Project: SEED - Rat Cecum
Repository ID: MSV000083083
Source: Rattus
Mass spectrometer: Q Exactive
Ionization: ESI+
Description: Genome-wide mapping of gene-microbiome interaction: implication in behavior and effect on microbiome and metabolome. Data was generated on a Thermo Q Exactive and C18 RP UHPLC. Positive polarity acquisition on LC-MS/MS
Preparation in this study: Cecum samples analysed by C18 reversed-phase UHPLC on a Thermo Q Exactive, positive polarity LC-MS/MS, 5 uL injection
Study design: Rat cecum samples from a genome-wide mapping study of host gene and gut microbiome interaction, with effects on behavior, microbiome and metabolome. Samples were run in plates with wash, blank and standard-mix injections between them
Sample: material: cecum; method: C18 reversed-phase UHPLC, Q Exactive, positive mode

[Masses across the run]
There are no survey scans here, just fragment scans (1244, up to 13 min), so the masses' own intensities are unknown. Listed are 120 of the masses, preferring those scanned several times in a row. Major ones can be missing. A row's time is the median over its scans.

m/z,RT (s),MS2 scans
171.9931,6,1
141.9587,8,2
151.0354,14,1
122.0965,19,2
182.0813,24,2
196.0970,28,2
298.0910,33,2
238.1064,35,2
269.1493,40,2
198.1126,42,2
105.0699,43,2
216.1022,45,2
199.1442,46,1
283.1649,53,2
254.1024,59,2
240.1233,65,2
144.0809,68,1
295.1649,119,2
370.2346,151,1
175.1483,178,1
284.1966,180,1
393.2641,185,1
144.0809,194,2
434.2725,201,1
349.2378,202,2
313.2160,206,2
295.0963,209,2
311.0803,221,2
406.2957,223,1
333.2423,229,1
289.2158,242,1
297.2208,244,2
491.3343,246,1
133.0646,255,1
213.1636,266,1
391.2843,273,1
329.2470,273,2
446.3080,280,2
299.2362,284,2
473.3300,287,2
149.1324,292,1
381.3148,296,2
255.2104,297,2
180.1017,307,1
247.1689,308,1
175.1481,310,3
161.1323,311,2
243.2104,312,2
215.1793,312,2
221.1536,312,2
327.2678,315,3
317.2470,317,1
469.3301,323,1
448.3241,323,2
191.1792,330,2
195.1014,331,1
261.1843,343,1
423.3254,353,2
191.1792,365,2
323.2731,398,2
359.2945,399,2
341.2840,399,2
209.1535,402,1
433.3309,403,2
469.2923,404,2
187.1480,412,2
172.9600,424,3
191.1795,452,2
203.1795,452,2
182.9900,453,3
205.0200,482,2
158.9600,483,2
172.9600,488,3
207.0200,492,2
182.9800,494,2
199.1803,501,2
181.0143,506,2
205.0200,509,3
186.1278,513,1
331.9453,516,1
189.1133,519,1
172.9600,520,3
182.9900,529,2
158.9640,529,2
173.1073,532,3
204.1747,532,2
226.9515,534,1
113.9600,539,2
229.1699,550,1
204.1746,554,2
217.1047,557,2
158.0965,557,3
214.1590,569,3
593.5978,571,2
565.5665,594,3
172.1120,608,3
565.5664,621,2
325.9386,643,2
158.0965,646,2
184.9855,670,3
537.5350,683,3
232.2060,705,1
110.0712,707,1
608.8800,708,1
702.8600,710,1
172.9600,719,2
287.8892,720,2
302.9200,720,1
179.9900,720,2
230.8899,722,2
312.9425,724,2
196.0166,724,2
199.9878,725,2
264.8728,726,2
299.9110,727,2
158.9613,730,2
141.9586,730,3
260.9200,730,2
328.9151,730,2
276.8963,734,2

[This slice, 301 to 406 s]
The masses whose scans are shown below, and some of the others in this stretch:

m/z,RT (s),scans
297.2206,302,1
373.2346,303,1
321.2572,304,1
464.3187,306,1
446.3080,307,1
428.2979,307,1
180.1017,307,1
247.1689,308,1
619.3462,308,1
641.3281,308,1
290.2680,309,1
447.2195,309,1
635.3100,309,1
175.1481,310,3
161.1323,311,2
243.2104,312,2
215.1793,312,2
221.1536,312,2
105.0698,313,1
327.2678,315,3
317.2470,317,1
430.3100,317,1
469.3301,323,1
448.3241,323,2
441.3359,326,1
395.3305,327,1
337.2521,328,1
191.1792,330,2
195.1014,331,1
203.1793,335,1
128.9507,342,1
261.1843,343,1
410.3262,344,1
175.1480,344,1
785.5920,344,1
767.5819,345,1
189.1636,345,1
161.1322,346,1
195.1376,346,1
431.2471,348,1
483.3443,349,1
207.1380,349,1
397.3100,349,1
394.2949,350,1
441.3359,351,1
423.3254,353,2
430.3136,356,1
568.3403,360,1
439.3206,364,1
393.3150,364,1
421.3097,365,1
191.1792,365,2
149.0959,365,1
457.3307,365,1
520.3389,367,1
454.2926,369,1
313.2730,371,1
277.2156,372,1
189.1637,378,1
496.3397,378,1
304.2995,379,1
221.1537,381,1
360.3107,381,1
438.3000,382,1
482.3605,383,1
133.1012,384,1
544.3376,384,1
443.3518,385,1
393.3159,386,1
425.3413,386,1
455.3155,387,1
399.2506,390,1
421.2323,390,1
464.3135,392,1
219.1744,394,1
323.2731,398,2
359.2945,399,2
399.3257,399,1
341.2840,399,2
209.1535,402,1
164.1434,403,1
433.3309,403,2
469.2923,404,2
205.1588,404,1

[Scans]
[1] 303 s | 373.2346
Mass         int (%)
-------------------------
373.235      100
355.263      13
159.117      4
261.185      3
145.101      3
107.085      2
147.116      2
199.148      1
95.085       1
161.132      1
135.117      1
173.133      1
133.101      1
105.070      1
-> Best ion formula, uncertain: C21H34NaO4+.
Assigned peaks:
  m/z 95.085 C7H11+
  m/z 105.070 C8H9+
  m/z 107.085 C8H11+
  m/z 133.101 C10H13+
  m/z 135.117 C10H15+
  m/z 145.101 C11H13+
  m/z 147.116 C11H15+
  m/z 159.117 C12H15+
  m/z 161.132 C12H17+
  m/z 173.133 C13H17+
  m/z 199.148 C15H19+
  m/z 261.185 C17H25O2+
  m/z 373.235 precursor

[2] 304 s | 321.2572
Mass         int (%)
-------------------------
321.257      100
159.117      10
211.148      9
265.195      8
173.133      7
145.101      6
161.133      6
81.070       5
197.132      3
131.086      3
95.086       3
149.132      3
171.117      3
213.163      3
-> Best ion formula, uncertain: C24H33+. This scan alone may not settle the call.
Assigned peaks:
  m/z 81.070 C6H9+
  m/z 95.086 C7H11+
  m/z 131.086 C10H11+
  m/z 145.101 C11H13+
  m/z 149.132 C11H17+
  m/z 159.117 C12H15+
  m/z 161.133 C12H17+
  m/z 171.117 C13H15+
  m/z 173.133 C13H17+
  m/z 197.132 C15H17+
  m/z 211.148 C16H19+
  m/z 265.195 C20H25+ (C4H8 lost)
  m/z 321.257 precursor

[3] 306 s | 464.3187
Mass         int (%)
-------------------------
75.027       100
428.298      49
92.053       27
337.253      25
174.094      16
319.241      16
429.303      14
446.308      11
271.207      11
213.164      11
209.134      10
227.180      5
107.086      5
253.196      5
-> Tentatively CSCCNC(=O)CCC(C)C1CCC2C3C(O)CC4CC(O)CCC4(C)C3CC(O)C12C (C27H47NO4S, [M+H-H2O]+). This scan alone may not settle the call.
Assigned peaks:
  m/z 75.027 C3H7S+
  m/z 92.053 C3H10NS+
  m/z 107.086 C8H11+
  m/z 174.094 C8H16NOS+
  m/z 213.164 C16H21+
  m/z 227.180 C17H23+
  m/z 319.241 C24H31+
  m/z 337.253 C24H33O+
  m/z 428.298 C27H42NOS+ (2 H2O lost)
  m/z 446.308 C27H44NO2S+ (H2O lost)
Structure candidates for C27H47NO4S [M+H-H2O]+, most likely first:
  CSCCNC(=O)CCC(C)C1CCC2C3C(O)CC4CC(O)CCC4(C)C3CC(O)C12C: 0.52
  CSCCNC(=O)CCC(C)C1CCC2C3C(O)C(O)C4CC(O)CCC4(C)C3CCC12C: 0.07
  none of these: 0.41

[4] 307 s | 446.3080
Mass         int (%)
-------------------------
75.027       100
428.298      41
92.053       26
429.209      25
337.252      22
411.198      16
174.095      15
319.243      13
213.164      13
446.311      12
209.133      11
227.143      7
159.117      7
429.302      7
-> Appears at about the same time as scan 3, and together they fit one molecule, C27H47NO4S, as [M+H-H2O]+ there and [M+H-2H2O]+ here. Tentatively CSCCNC(=O)CCC(C)C1CCC2C3C(O)CC4CC(O)CCC4(C)C3CC(O)C12C (C27H47NO4S, [M+H-2H2O]+).
Assigned peaks:
  m/z 75.027 C3H7S+
  m/z 92.053 C3H10NS+
  m/z 159.117 C12H15+
  m/z 174.095 C8H16NOS+
  m/z 209.133 C16H17+
  m/z 213.164 C16H21+
  m/z 227.143 C16H19O+
  m/z 319.243 C24H31+
  m/z 337.252 C24H33O+
  m/z 428.298 C27H42NOS+ (H2O lost)
  m/z 446.311 precursor
Structure candidates for C27H47NO4S [M+H-2H2O]+, most likely first:
  CSCCNC(=O)CCC(C)C1CCC2C3C(O)CC4CC(O)CCC4(C)C3CC(O)C12C: 0.67
  none of these: 0.33

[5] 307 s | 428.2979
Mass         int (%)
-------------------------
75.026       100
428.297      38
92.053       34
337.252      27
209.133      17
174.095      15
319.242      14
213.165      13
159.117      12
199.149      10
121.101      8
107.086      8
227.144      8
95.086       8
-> Best ion formula, uncertain: C27H42NOS+.
Assigned peaks:
  m/z 75.026 C3H7S+
  m/z 92.053 C3H10NS+
  m/z 95.086 C7H11+
  m/z 107.086 C8H11+
  m/z 121.101 C9H13+
  m/z 159.117 C12H15+
  m/z 174.095 C8H16NOS+
  m/z 199.149 C15H19+
  m/z 209.133 C16H17+
  m/z 213.165 C16H21+
  m/z 227.144 C16H19O+
  m/z 319.242 C24H31+
  m/z 337.252 C24H33O+ (C3H9NS lost)
  m/z 428.297 precursor
Structure candidates for C27H45NO3S [M+H-2H2O]+, most likely first:
  CSCCNC(=O)CCC(C)C1CCC2C3C=CC4CC(O)CCC4(C)C3CC(O)C12C (in silico): 0.19
  none of these: 0.81

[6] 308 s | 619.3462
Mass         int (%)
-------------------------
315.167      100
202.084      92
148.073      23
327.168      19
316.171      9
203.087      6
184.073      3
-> [M+Na]+ of C33H48N4O6, probably Stercobilinogen, CCC1C(=O)NC(Cc2[nH]c(Cc3[nH]c(CC4NC(=O)C(C)C4CC)c(C)c3CCC(=O)O)c(CCC(=O)O)c2C)C1C.
Assigned peaks:
  m/z 148.073 C7H11NNaO+
  m/z 202.084 C10H13NNaO2+
Structure candidates for C33H48N4O6 [M+Na]+, most likely first:
  Stercobilinogen, CCC1C(=O)NC(Cc2[nH]c(Cc3[nH]c(CC4NC(=O)C(C)C4CC)c(C)c3CCC(=O)O)c(CCC(=O)O)c2C)C1C: 0.77
  none of these: 0.23

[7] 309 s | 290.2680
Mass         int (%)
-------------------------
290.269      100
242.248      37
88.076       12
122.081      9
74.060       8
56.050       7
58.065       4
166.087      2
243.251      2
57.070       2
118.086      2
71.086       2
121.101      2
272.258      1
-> C16H36NO3+; most likely C16H35NO3 as [M+H]+. No structure assigned. Likely class: Organonitrogen compounds.
Assigned peaks:
  m/z 56.050 C3H6N+
  m/z 57.070 C4H9+
  m/z 58.065 C3H8N+
  m/z 71.086 C5H11+
  m/z 74.060 C3H8NO+
  m/z 88.076 C4H10NO+
  m/z 118.086 C5H12NO2+
  m/z 121.101 C9H13+
  m/z 122.081 C4H12NO3+
  m/z 242.248 C15H32NO+ (CH4O2 lost)
  m/z 290.269 precursor
Structure candidates for C16H35NO3 [M+H]+, most likely first:
  N,N-bis(2-hydroxyethyl)dodecan-1-amine oxide, CCCCCCCCCCCC[N+]([O-])(CCO)CCO: 0.49
  none of these: 0.51

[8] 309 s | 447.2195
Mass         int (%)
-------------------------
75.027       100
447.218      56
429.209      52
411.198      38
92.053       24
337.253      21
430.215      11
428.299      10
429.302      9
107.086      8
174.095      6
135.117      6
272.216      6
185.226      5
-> Precursor loses H2O to 429.209, 2 H2O to 411.198. By mass alone: 135.117 C10H15+, 107.086 C8H11+. Ranked ion formulas (unconfirmed): C25H35O5S+ 0.48. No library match.

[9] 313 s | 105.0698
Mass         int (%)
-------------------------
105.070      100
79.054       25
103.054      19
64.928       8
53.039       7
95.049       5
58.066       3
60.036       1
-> Ion formula C8H9+; adduct and structure open.

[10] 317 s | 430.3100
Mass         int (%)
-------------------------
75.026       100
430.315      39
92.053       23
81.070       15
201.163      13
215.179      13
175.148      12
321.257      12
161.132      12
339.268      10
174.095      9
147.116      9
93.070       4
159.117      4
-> By mass alone: 161.132 C12H17+, 147.116 C11H15+, 81.070 C6H9+. Ranked ion formulas (unconfirmed): C25H45NNaOS+ 0.10. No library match.

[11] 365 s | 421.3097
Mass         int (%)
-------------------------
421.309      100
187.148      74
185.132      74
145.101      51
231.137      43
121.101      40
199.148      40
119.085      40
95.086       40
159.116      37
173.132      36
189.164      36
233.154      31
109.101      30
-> Ion formula C29H41O2+; adduct and structure open.
Assigned peaks:
  m/z 95.086 C7H11+
  m/z 109.101 C8H13+
  m/z 119.085 C9H11+
  m/z 121.101 C9H13+
  m/z 145.101 C11H13+
  m/z 159.116 C12H15+
  m/z 173.132 C13H17+
  m/z 185.132 C14H17+
  m/z 187.148 C14H19+
  m/z 189.164 C14H21+
  m/z 199.148 C15H19+
  m/z 233.154 C15H21O2+
  m/z 421.309 precursor

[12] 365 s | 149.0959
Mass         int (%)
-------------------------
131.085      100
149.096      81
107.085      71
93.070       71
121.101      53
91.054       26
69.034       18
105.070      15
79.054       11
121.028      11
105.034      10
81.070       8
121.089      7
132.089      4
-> Ion formula C10H13O+; adduct and structure open.
Assigned peaks:
  m/z 69.034 C4H5O+ (C6H8 lost)
  m/z 79.054 C6H7+ (C4H6O lost)
  m/z 81.070 C6H9+ (C4H4O lost)
  m/z 91.054 C7H7+ (C3H6O lost)
  m/z 93.070 C7H9+ (C3H4O lost)
  m/z 105.034 C7H5O+ (C3H8 lost)
  m/z 105.070 C8H9+ (C2H4O lost)
  m/z 107.085 C8H11+ (C2H2O lost)
  m/z 121.101 C9H13+ (CO lost)
  m/z 131.085 C10H11+ (H2O lost)
  m/z 149.096 precursor

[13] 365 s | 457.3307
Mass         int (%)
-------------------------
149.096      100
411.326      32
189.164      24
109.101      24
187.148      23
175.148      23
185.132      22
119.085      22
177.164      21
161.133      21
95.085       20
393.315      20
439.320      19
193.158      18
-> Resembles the [M+H]+ spectrum of Betulonic acid (C=C(C)C1CCC2(C(=O)O)CCC3(C)C(CCC4C5(C)CCC(=O)C(C)(C)C5CCC43C)C12, m/z 455.3520); the precursor differs by +O -CH2. That gives C29H44O4 ([M+H]+). The formula is firmer than the structure.
Assigned peaks:
  m/z 95.085 C7H11+
  m/z 109.101 C8H13+
  m/z 119.085 C9H11+
  m/z 149.096 C10H13O+
  m/z 161.133 C12H17+
  m/z 175.148 C13H19+
  m/z 177.164 C13H21+
  m/z 185.132 C14H17+
  m/z 187.148 C14H19+
  m/z 189.164 C14H21+
  m/z 193.158 C13H21O+
  m/z 393.315 C28H41O+ (CH2O2 + H2O lost)
  m/z 411.326 C28H43O2+ (CH2O2 lost)
  m/z 439.320 C29H43O3+ (H2O lost)

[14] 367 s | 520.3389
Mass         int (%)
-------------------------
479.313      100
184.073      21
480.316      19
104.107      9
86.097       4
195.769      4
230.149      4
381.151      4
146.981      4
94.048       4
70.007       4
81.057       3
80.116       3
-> Ion formula C26H51NO7P+; adduct and structure open. Likely class: Glycerophospholipids.
Assigned peaks:
  m/z 86.097 C5H12N+
  m/z 104.107 C5H14NO+
  m/z 184.073 C5H15NO4P+
  m/z 479.313 C24H48O7P+ (C2H3N lost)

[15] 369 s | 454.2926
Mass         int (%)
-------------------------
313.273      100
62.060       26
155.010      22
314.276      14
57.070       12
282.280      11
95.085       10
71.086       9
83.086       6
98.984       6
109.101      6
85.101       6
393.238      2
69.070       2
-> Level 3: LPE 16:0 | C21H44NO7P | [M+H]+. The spectrum gives chain length, not branching or attachment site.
Assigned peaks:
  m/z 57.070 C4H9+
  m/z 62.060 C2H8NO+
  m/z 71.086 C5H11+
  m/z 83.086 C6H11+
  m/z 85.101 C6H13+
  m/z 95.085 C7H11+
  m/z 98.984 H4O4P+
  m/z 109.101 C8H13+
  m/z 155.010 C3H8O5P+
  m/z 282.280 C18H36NO+
  m/z 313.273 C19H37O3+

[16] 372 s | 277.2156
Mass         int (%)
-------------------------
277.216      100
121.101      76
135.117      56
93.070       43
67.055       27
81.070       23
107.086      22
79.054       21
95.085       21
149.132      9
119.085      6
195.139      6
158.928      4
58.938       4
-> Ion formula C18H29O2+; adduct and structure open. Likely class: Fatty Acyls.
Assigned peaks:
  m/z 67.055 C5H7+
  m/z 79.054 C6H7+
  m/z 81.070 C6H9+
  m/z 93.070 C7H9+
  m/z 95.085 C7H11+
  m/z 107.086 C8H11+
  m/z 119.085 C9H11+
  m/z 121.101 C9H13+
  m/z 135.117 C10H15+
  m/z 149.132 C11H17+
  m/z 195.139 C12H19O2+ (C6H10 lost)
  m/z 277.216 precursor

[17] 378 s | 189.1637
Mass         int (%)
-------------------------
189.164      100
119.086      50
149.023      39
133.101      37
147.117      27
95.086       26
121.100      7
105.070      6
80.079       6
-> Ion formula C14H21+; adduct and structure open.
Assigned peaks:
  m/z 95.086 C7H11+ (C7H10 lost)
  m/z 105.070 C8H9+ (C6H12 lost)
  m/z 119.086 C9H11+ (C5H10 lost)
  m/z 121.100 C9H13+ (C5H8 lost)
  m/z 133.101 C10H13+ (C4H8 lost)
  m/z 147.117 C11H15+ (C3H6 lost)
  m/z 189.164 precursor

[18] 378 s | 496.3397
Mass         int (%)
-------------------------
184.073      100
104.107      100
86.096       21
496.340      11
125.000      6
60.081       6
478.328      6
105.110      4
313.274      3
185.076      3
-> Lipid: LPC 16:0 (C24H50NO7P, [M+H]+).
Assigned peaks:
  m/z 60.081 C3H10N+
  m/z 86.096 C5H12N+
  m/z 104.107 C5H14NO+
  m/z 125.000 C2H6O4P+
  m/z 184.073 C5H15NO4P+
  m/z 478.328 C24H49NO6P+ (H2O lost)
  m/z 496.340 precursor

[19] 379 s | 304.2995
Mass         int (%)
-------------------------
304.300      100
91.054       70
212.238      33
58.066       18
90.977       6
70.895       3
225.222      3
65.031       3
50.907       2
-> [M]+ of C21H38N: Benzododecinium, CCCCCCCCCCCC[N+](C)(C)Cc1ccccc1, or an isomer much like it. Likely class: Benzene and substituted derivatives.
Assigned peaks:
  m/z 58.066 C3H8N+
  m/z 91.054 C7H7+
  m/z 212.238 C14H30N+ (C7H8 lost)
  m/z 304.300 precursor

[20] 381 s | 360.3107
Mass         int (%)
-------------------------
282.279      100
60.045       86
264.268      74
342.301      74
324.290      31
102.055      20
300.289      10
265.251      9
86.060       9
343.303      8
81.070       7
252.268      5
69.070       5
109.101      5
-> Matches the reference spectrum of Cer 20:0;O3: C20H41NO4, ion [M+H]+. Compound class: ceramide.
Assigned peaks:
  m/z 60.045 C2H6NO+
  m/z 69.070 C5H9+
  m/z 81.070 C6H9+
  m/z 86.060 C4H8NO+
  m/z 102.055 C4H8NO2+
  m/z 109.101 C8H13+
  m/z 252.268 C17H34N+
  m/z 264.268 C18H34N+
  m/z 282.279 C18H36NO+ (C2H6O3 lost)
  m/z 300.289 C18H38NO2+ (C2H4O2 lost)
  m/z 324.290 C20H38NO2+ (2 H2O lost)
  m/z 342.301 C20H40NO3+ (H2O lost)

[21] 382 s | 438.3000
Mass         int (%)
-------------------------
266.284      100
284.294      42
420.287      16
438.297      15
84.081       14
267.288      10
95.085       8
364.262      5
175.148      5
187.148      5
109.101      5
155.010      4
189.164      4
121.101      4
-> [M+H]+ of LPE O-16:1, C21H44NO6P.
Assigned peaks:
  m/z 84.081 C5H10N+
  m/z 95.085 C7H11+
  m/z 109.101 C8H13+
  m/z 121.101 C9H13+
  m/z 155.010 C3H8O5P+
  m/z 175.148 C13H19+
  m/z 187.148 C14H19+
  m/z 189.164 C14H21+
  m/z 266.284 C18H36N+
  m/z 284.294 C18H38NO+
  m/z 364.262 C18H39NO4P+ (C3H6O2 lost)
  m/z 420.287 C21H43NO5P+ (H2O lost)
  m/z 438.297 precursor

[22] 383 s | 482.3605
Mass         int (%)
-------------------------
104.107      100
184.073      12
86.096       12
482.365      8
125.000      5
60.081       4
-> Lipid LPC O-16:0 (C24H52NO6P, [M+H]+), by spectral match. (ether lysophosphatidylcholine).
Assigned peaks:
  m/z 60.081 C3H10N+
  m/z 86.096 C5H12N+
  m/z 104.107 C5H14NO+
  m/z 125.000 C2H6O4P+
  m/z 184.073 C5H15NO4P+
  m/z 482.365 precursor

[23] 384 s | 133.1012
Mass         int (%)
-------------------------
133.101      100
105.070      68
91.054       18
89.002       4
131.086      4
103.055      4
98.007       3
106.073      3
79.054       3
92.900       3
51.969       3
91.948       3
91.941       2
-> Ion formula C10H13+; adduct and structure open.
Assigned peaks:
  m/z 79.054 C6H7+ (C4H6 lost)
  m/z 91.054 C7H7+ (C3H6 lost)
  m/z 103.055 C8H7+ (C2H6 lost)
  m/z 105.070 C8H9+ (C2H4 lost)
  m/z 133.101 precursor

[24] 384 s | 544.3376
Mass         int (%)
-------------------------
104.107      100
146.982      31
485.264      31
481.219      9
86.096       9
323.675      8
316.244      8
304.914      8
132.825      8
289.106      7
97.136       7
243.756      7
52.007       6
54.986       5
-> C26H52NNaO7P+; most likely C26H52NO7P as [M+Na]+. No structure assigned. Likely class: Glycerophospholipids.
Assigned peaks:
  m/z 86.096 C5H12N+
  m/z 104.107 C5H14NO+
  m/z 146.982 C2H5NaO4P+
  m/z 485.264 C23H43NaO7P+ (C3H9N lost)

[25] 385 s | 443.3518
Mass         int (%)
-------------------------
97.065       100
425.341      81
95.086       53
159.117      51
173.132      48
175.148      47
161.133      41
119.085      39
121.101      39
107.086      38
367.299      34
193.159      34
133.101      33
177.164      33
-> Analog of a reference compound (C=C(C)C1CCC2(C(=O)O)CCC3(C)C(CCC4C5(C)CCC(=O)C(C)(C)C5C(O)CC43C)C12); mass difference -27.9949, -CO. Likely C29H46O3, observed as [M+H]+. The scaffold is a hypothesis.
Assigned peaks:
  m/z 95.086 C7H11+
  m/z 107.086 C8H11+
  m/z 119.085 C9H11+
  m/z 121.101 C9H13+
  m/z 133.101 C10H13+
  m/z 159.117 C12H15+
  m/z 161.133 C12H17+
  m/z 173.132 C13H17+
  m/z 175.148 C13H19+
  m/z 177.164 C13H21+
  m/z 193.159 C13H21O+
  m/z 425.341 C29H45O2+ (H2O lost)

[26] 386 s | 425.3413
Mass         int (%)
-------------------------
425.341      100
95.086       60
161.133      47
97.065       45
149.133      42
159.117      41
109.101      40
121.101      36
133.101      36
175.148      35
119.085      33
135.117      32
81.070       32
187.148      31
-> Appears at about the same time as scan 25, and the two masses fit one molecule, C29H46O3, as [M+H]+ there and [M+H-H2O]+ here. The ion is then C29H45O2+.
Assigned peaks:
  m/z 81.070 C6H9+
  m/z 95.086 C7H11+
  m/z 97.065 C6H9O+
  m/z 109.101 C8H13+
  m/z 119.085 C9H11+
  m/z 121.101 C9H13+
  m/z 133.101 C10H13+
  m/z 135.117 C10H15+
  m/z 149.133 C11H17+
  m/z 159.117 C12H15+
  m/z 161.133 C12H17+
  m/z 175.148 C13H19+
  m/z 187.148 C14H19+
  m/z 425.341 precursor

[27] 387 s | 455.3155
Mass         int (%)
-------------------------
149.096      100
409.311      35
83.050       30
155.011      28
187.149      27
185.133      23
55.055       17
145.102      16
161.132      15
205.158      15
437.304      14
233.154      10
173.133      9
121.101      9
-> Ion formula C29H43O4+; adduct and structure open.
Assigned peaks:
  m/z 55.055 C4H7+
  m/z 83.050 C5H7O+
  m/z 121.101 C9H13+
  m/z 145.102 C11H13+
  m/z 149.096 C10H13O+
  m/z 161.132 C12H17+
  m/z 173.133 C13H17+
  m/z 185.133 C14H17+
  m/z 187.149 C14H19+
  m/z 205.158 C14H21O+
  m/z 233.154 C15H21O2+
  m/z 409.311 C28H41O2+ (CH2O2 lost)
  m/z 437.304 C29H41O3+ (H2O lost)

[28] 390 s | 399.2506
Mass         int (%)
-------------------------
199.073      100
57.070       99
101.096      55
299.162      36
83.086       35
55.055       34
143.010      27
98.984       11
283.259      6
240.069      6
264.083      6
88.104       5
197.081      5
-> Best structure, with high confidence: Tri(butoxyethyl)phosphate, CCCCOCCOP(=O)(OCCOCCCC)OCCOCCCC (C18H39O7P, [M+H]+). Likely class: Organic phosphoric acids and derivatives.
Assigned peaks:
  m/z 55.055 C4H7+
  m/z 57.070 C4H9+
  m/z 83.086 C6H11+
  m/z 98.984 H4O4P+
  m/z 101.096 C6H13O+
  m/z 143.010 C2H8O5P+
  m/z 197.081 C10H13O4+
  m/z 199.073 C6H16O5P+
  m/z 299.162 C12H28O6P+
Structure candidates for C18H39O7P [M+H]+, most likely first:
  Tri(butoxyethyl)phosphate, CCCCOCCOP(=O)(OCCOCCCC)OCCOCCCC: 0.97
  none of these: 0.03

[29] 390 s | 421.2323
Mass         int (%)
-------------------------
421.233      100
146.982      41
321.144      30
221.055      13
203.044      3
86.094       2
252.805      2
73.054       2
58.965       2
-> Appears at about the same time as scan 28, and the two masses fit one molecule, C18H39O7P, as [M+H]+ there and [M+Na]+ here. That would make the ion C18H39NaO7P+.
Assigned peaks:
  m/z 146.982 C2H5NaO4P+
  m/z 203.044 C6H13NaO4P+
  m/z 221.055 C6H15NaO5P+
  m/z 321.144 C12H27NaO6P+
  m/z 421.233 precursor
Structure candidates for C18H39O7P [M+Na]+, most likely first:
  Tri(butoxyethyl)phosphate, CCCCOCCOP(=O)(OCCOCCCC)OCCOCCCC: 0.17
  none of these: 0.83

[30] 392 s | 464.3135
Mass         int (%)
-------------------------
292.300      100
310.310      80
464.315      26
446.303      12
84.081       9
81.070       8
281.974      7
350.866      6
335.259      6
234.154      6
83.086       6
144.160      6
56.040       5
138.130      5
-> [M+H]+ of LPE O-18:2, C23H46NO6P.
Assigned peaks:
  m/z 81.070 C6H9+
  m/z 83.086 C6H11+
  m/z 84.081 C5H10N+
  m/z 292.300 C20H38N+
  m/z 310.310 C20H40NO+
  m/z 446.303 C23H45NO5P+ (H2O lost)
  m/z 464.315 precursor

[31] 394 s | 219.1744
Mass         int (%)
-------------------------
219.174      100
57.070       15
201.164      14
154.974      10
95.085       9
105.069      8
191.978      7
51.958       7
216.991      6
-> Ion formula C15H23O+; adduct and structure open.
Assigned peaks:
  m/z 57.070 C4H9+
  m/z 95.085 C7H11+
  m/z 105.069 C8H9+
  m/z 201.164 C15H21+ (H2O lost)
  m/z 219.174 precursor
Structure candidates for C15H22O [M+H]+, most likely first:
  CC1CCC2C(C)(C)C3CC12CC=C3C=O: 0.11
  pentalen-13-al, CC1CCC2C(C=O)=CC3CC(C)(C)CC132: 0.08
  CC(C)Cc1ccc2c(c1)C(O)CCCC2: 0.04
  none of these: 0.77

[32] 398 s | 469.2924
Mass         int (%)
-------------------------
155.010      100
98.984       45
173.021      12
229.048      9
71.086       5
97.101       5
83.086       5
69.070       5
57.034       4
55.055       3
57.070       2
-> [M+H]+ of LPG O-16:1, C22H45O8P.
Assigned peaks:
  m/z 57.034 C3H5O+
  m/z 69.070 C5H9+
  m/z 71.086 C5H11+
  m/z 83.086 C6H11+
  m/z 97.101 C7H13+
  m/z 98.984 H4O4P+
  m/z 155.010 C3H8O5P+
  m/z 173.021 C3H10O6P+
  m/z 229.048 C6H14O7P+

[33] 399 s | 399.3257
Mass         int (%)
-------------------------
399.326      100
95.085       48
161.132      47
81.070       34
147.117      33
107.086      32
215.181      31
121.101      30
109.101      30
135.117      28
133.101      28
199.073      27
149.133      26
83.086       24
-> C27H43O2+; most likely C27H46O4 as [M+H-2H2O]+. No structure assigned. Likely class: Steroids and steroid derivatives.
Assigned peaks:
  m/z 81.070 C6H9+
  m/z 83.086 C6H11+
  m/z 95.085 C7H11+
  m/z 107.086 C8H11+
  m/z 109.101 C8H13+
  m/z 121.101 C9H13+
  m/z 133.101 C10H13+
  m/z 135.117 C10H15+
  m/z 147.117 C11H15+
  m/z 149.133 C11H17+
  m/z 161.132 C12H17+
  m/z 399.326 precursor
Structure candidates, most likely first:
  3beta,7beta-Dihydroxy-5beta-cholestan-26-oic acid, CC(CCCC(C)C1CCC2C3C(O)CC4CC(O)CCC4(C)C3CCC12C)C(=O)O as [M+H-2H2O]+: 0.21
  3-hydroxy-5-cholestenoic acid, CC(CCCC(C)C1CCC2C3CC=C4CC(O)CCC4(C)C3CCC12C)C(=O)O as [M+H-H2O]+: 0.20
  none of these: 0.59

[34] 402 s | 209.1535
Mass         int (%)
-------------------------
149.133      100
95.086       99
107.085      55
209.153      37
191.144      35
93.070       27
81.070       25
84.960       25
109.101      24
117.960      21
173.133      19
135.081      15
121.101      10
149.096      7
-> Ion formula C13H21O2+; adduct and structure open.
Assigned peaks:
  m/z 81.070 C6H9+
  m/z 93.070 C7H9+
  m/z 95.086 C7H11+
  m/z 107.085 C8H11+
  m/z 109.101 C8H13+
  m/z 121.101 C9H13+ (C4H8O2 lost)
  m/z 135.081 C9H11O+ (C4H10O lost)
  m/z 149.096 C10H13O+ (C3H8O lost)
  m/z 149.133 C11H17+ (C2H4O2 lost)
  m/z 173.133 C13H17+ (2 H2O lost)
  m/z 191.144 C13H19O+ (H2O lost)
  m/z 209.153 precursor

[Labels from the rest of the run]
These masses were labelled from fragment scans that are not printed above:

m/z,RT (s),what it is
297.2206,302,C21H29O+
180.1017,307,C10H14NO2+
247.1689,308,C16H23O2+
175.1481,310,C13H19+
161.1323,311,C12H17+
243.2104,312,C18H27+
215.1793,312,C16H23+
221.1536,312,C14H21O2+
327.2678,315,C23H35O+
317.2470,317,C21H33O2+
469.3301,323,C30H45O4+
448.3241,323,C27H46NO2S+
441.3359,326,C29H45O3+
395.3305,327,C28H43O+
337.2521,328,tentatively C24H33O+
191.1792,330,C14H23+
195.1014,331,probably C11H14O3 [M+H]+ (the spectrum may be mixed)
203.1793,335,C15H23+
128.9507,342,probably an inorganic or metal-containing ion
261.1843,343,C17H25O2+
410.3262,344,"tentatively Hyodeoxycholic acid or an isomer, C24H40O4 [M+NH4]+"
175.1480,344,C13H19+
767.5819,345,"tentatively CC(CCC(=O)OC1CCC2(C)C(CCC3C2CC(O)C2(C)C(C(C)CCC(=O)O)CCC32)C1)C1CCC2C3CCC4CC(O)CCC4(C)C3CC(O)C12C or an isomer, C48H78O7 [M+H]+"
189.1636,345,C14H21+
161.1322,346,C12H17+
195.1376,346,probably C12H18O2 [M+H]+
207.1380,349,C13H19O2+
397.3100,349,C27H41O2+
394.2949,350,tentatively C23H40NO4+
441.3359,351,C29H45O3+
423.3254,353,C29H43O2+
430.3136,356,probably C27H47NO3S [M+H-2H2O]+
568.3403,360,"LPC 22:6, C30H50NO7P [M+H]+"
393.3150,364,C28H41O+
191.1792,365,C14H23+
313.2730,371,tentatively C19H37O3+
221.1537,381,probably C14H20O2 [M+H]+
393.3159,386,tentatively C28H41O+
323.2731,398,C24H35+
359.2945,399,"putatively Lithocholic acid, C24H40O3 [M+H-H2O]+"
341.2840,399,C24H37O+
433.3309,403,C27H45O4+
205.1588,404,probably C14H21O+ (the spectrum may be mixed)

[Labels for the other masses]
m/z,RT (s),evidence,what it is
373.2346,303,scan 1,tentatively C21H34NaO4+
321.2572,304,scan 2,tentatively C24H33+
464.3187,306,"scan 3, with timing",probably [M+H-H2O]+ of the molecule that gives 446.3080 (C27H47NO4S)
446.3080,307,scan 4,"tentatively CSCCNC(=O)CCC(C)C1CCC2C3C(O)CC4CC(O)CCC4(C)C3CC(O)C12C, C27H47NO4S [M+H-2H2O]+"
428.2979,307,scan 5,tentatively C27H42NOS+
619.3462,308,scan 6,"likely Stercobilinogen, C33H48N4O6 [M+Na]+"
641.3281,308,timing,probably [M+2Na-H]+ of the molecule that gives 619.3462 (likely Stercobilinogen)
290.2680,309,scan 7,probably C16H35NO3 [M+H]+
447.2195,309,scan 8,no label
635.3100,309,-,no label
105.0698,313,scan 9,probably C8H9+
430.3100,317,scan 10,no label
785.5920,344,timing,probably [2M+H]+ of the molecule that gives 410.3262 (tentatively Hyodeoxycholic acid or an isomer)
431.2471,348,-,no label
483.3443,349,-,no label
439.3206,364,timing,probably [M+H-H2O]+ of the molecule that gives 457.3307 (C29H44O4)
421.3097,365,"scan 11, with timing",probably [M+H-2H2O]+ of the molecule that gives 457.3307 (C29H44O4)
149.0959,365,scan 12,C10H13O+
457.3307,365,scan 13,probably C29H44O4 [M+H]+
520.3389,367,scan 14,C26H51NO7P+
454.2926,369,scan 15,"LPE 16:0, C21H44NO7P [M+H]+"
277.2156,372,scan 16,C18H29O2+
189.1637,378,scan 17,C14H21+
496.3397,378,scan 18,"LPC 16:0, C24H50NO7P [M+H]+"
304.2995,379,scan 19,"Benzododecinium or an isomer, C21H38N [M]+, usually a lab contaminant"
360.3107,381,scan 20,"putatively Cer 20:0;O3, C20H41NO4 [M+H]+"
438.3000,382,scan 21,"LPE O-16:1, C21H44NO6P [M+H]+"
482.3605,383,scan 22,"putatively LPC O-16:0, C24H52NO6P [M+H]+"
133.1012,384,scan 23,C10H13+
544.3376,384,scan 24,probably C26H52NO7P [M+Na]+
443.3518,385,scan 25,probably C29H46O3 [M+H]+
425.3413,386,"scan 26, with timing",probably [M+H-H2O]+ of the molecule that gives 443.3518 (C29H46O3)
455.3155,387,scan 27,C29H43O4+
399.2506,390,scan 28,"Tri(butoxyethyl)phosphate, C18H39O7P [M+H]+, usually a lab contaminant"
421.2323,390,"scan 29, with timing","probably [M+Na]+ of the molecule that gives 399.2506 (Tri(butoxyethyl)phosphate), usually a lab contaminant"
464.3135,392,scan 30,"LPE O-18:2, C23H46NO6P [M+H]+"
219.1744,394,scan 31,C15H23O+
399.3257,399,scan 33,probably C27H46O4 [M+H-2H2O]+
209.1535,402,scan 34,C13H21O2+
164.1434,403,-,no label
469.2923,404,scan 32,"LPG O-16:1, C22H45O8P [M+H]+"

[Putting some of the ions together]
- At 307 s, 2 masses probably come from one molecule, tentatively CSCCNC(=O)CCC(C)C1CCC2C3C(O)CC4CC(O)CCC4(C)C3CC(O)C12C (C27H47NO4S): 446.3080 [M+H-2H2O]+ and 464.3187 [M+H-H2O]+.
- At 308 s, 2 masses probably come from one molecule, likely Stercobilinogen (C33H48N4O6): 619.3462 [M+Na]+ and 641.3281 [M+2Na-H]+.
- At 344 s, 2 masses probably come from one molecule, tentatively Hyodeoxycholic acid or an isomer (C24H40O4): 410.3262 [M+NH4]+ and 785.5920 [2M+H]+.
- At 365 s, 3 masses probably come from one molecule, C29H44O4: 457.3307 [M+H]+, 439.3206 [M+H-H2O]+ and 421.3097 [M+H-2H2O]+.
- At 385 s, 2 masses probably come from one molecule, C29H46O3: 443.3518 [M+H]+ and 425.3413 [M+H-H2O]+.
- At 390 s, 2 masses probably come from one molecule, Tri(butoxyethyl)phosphate (C18H39O7P), usually a lab contaminant: 399.2506 [M+H]+ and 421.2323 [M+Na]+.